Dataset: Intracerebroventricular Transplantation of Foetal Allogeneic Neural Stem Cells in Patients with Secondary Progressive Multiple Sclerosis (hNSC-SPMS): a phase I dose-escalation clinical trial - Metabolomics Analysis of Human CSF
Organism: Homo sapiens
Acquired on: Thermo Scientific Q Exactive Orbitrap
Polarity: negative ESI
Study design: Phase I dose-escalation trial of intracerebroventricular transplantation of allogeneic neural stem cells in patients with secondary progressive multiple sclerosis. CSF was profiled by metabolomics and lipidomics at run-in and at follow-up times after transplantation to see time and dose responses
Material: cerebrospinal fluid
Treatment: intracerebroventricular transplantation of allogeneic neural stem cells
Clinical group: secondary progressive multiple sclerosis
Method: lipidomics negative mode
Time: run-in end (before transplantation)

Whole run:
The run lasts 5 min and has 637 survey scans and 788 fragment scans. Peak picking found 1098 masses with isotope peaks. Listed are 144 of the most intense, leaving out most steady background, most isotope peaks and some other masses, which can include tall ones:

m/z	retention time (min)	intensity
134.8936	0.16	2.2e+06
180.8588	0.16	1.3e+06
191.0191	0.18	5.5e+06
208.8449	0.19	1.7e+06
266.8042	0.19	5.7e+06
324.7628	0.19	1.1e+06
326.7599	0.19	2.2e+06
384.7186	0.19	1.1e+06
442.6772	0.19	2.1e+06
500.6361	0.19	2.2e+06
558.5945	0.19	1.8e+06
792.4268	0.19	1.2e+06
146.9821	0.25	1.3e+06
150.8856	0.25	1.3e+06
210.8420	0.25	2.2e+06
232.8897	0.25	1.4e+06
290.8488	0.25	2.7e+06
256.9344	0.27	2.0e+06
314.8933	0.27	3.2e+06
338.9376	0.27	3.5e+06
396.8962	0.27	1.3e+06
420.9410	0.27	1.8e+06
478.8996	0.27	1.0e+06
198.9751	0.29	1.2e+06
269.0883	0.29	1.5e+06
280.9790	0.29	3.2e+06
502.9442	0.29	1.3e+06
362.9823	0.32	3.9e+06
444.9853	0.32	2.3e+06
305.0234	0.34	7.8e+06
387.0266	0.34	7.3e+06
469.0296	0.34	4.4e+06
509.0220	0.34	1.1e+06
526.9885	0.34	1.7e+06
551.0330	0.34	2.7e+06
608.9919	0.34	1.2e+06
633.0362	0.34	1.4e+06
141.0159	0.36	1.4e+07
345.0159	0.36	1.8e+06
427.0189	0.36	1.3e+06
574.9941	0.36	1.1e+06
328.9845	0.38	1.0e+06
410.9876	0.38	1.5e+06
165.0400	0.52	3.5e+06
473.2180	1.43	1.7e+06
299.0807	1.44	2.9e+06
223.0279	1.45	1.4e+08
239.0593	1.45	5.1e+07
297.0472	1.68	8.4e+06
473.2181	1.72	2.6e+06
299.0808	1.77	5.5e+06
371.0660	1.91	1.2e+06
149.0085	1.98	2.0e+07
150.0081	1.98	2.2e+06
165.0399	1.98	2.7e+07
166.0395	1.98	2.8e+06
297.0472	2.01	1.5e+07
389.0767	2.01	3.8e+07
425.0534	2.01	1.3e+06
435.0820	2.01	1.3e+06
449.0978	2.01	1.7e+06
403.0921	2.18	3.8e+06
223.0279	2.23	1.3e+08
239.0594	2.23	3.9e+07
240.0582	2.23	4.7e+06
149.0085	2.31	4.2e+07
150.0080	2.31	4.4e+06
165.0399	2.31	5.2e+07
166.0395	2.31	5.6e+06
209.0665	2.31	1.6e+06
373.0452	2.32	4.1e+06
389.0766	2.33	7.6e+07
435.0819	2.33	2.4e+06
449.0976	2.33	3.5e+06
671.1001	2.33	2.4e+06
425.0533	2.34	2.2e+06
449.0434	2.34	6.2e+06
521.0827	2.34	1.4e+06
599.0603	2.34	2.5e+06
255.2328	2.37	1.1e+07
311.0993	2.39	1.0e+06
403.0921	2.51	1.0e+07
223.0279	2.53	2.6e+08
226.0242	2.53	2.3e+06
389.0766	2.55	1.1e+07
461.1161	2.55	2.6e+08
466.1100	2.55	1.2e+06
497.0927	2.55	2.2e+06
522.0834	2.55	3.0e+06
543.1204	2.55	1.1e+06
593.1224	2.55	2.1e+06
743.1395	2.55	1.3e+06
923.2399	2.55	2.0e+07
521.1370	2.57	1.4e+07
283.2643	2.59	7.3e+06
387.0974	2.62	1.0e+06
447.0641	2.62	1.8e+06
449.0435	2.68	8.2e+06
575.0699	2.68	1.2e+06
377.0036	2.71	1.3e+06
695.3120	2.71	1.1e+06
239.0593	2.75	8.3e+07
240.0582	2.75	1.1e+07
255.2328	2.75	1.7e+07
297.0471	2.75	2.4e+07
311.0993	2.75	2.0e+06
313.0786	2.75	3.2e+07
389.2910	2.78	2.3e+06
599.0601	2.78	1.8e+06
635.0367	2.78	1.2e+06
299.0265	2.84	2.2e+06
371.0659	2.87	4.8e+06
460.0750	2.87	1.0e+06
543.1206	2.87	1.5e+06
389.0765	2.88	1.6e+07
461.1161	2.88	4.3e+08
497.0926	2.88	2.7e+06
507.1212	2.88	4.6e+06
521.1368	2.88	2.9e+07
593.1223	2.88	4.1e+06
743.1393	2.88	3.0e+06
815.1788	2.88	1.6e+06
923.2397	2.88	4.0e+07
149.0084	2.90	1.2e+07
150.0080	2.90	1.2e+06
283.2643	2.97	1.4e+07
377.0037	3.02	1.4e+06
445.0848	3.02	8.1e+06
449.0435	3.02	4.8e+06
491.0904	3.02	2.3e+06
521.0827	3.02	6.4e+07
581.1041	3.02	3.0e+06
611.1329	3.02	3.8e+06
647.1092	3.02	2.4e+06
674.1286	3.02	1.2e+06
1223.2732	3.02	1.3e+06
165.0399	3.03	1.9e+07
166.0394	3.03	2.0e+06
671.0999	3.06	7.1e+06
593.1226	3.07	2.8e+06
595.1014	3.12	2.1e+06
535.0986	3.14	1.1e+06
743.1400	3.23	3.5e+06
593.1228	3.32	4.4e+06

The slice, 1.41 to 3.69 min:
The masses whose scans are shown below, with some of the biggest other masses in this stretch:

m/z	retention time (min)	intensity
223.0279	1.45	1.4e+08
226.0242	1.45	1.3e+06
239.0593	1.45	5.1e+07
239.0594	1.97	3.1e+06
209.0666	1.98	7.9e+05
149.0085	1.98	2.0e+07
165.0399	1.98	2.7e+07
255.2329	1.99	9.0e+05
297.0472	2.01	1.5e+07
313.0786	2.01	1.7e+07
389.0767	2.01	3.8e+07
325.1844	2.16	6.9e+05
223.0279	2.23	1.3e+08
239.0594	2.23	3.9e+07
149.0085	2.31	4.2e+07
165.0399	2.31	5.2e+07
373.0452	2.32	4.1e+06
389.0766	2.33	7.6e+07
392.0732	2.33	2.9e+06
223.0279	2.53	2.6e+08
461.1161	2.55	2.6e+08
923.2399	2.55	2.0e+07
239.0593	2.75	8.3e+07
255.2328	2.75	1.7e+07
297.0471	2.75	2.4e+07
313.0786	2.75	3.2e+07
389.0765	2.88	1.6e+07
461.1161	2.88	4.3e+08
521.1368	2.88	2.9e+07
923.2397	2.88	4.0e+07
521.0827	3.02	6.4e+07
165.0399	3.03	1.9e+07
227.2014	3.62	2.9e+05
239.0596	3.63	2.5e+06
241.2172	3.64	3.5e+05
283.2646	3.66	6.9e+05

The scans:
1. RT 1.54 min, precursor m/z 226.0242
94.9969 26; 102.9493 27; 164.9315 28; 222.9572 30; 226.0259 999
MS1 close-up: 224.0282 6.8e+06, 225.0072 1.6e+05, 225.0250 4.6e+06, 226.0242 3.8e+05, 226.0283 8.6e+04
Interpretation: Likely inorganic or metal-containing ion. Estimated probability 0.65.

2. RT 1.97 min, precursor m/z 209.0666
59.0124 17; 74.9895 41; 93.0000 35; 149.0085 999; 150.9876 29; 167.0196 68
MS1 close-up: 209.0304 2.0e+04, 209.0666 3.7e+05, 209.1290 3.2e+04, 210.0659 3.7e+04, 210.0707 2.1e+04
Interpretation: Tentative formulas, best first: C6H8F3N4O-, score 0.71. The first would be C6H9F3N4O as [M-H]-.

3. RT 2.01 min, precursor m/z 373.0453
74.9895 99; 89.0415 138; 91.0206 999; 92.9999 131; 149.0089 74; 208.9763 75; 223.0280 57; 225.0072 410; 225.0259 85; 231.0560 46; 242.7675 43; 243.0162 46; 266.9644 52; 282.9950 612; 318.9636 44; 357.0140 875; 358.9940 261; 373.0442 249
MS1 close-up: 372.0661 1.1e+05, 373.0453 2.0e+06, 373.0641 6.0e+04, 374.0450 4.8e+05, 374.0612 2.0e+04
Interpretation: Tentative formulas, best first: C12H13N4O8S-, score 0.16.

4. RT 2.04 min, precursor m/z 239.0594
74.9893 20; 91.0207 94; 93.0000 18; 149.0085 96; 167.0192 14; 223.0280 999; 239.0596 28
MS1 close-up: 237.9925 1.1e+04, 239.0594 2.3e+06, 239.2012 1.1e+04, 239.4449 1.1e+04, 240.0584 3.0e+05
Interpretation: Tentative formulas, best first: C11H12ClN2O2-, score 0.64. The first would be C11H13ClN2O2 as [M-H]-.

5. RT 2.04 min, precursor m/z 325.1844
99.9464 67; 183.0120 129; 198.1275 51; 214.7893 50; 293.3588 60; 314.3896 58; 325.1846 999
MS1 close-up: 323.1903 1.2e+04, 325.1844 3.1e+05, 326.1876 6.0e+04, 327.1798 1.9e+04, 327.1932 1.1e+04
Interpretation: Ion formula C18H29O3S-; adduct and structure open. This scan alone may not settle the call.

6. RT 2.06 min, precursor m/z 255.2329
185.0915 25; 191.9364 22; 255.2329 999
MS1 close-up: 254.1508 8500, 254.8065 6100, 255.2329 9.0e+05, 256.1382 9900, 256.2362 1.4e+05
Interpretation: Tentative composition C16H31O2-. This scan alone may not settle the call.

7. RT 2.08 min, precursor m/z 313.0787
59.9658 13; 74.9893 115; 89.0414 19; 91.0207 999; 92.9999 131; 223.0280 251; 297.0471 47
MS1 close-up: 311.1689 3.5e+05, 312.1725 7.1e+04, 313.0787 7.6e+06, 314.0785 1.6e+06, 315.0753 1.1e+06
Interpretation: Tentative formulas, best first: C14H18ClN2O2S-, score 0.31.

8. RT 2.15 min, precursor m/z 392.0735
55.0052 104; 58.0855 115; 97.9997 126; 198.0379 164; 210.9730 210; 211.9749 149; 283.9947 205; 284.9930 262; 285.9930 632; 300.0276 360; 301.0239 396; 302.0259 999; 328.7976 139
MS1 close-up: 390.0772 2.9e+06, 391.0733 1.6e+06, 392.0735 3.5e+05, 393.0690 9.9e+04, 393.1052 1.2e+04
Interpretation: Tentative formulas, best first: C17H18N3O4S2-, score 0.11.

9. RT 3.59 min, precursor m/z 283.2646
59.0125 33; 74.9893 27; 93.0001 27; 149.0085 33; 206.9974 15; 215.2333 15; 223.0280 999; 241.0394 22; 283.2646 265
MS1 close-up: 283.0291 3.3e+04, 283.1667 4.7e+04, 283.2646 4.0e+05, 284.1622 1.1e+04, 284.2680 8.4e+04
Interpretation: Tentative composition C18H35O2-. Some main peaks are unassigned, so the spectrum may be mixed.

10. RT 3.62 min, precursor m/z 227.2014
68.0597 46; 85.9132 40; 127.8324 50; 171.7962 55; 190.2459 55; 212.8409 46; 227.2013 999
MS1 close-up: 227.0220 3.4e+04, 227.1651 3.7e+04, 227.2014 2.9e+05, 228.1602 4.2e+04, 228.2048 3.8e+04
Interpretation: Tentative composition C14H27O2-.

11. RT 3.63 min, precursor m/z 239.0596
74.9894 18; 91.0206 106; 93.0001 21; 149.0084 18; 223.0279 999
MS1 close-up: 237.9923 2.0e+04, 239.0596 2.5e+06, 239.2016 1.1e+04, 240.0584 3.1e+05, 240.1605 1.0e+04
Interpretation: Tentative formulas, best first: C11H12ClN2O2-, score 0.20.

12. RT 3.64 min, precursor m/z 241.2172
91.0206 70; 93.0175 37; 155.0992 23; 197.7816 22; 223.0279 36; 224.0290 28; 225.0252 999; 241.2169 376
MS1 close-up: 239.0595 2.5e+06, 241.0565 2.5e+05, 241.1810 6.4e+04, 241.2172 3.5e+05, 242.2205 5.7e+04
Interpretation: Tentative composition C15H29O2-. Some main peaks are unassigned, so the spectrum may be mixed. The spectrum may be mixed.

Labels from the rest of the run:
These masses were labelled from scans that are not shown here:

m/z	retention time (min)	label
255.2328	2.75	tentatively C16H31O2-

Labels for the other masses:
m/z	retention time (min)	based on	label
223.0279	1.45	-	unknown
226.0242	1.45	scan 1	probably an inorganic or metal-containing ion
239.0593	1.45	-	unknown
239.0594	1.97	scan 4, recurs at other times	unknown (perhaps background, or a peak's tail)
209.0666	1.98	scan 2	unknown
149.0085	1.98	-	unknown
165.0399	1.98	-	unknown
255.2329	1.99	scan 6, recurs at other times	tentatively C16H31O2- (perhaps background, or a peak's tail)
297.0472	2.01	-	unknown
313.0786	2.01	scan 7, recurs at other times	unknown (perhaps background, or a peak's tail)
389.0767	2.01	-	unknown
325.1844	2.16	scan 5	probably C18H29O3S-
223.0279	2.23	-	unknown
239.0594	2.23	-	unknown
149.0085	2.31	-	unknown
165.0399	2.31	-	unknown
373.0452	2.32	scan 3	unknown
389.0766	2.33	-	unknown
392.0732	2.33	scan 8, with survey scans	probably an isotope peak of 389.0766
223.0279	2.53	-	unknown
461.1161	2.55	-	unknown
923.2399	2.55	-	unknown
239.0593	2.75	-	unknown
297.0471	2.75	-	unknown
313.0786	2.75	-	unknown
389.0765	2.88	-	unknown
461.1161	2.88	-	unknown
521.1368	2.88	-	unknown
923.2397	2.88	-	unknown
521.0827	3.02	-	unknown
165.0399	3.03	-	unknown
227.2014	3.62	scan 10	tentatively C14H27O2-
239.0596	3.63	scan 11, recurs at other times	unknown (perhaps background, or a peak's tail)
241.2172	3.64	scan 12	tentatively C15H29O2- (the spectrum may be mixed)
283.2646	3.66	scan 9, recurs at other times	tentatively C18H35O2- (the spectrum may be mixed) (perhaps background, or a peak's tail)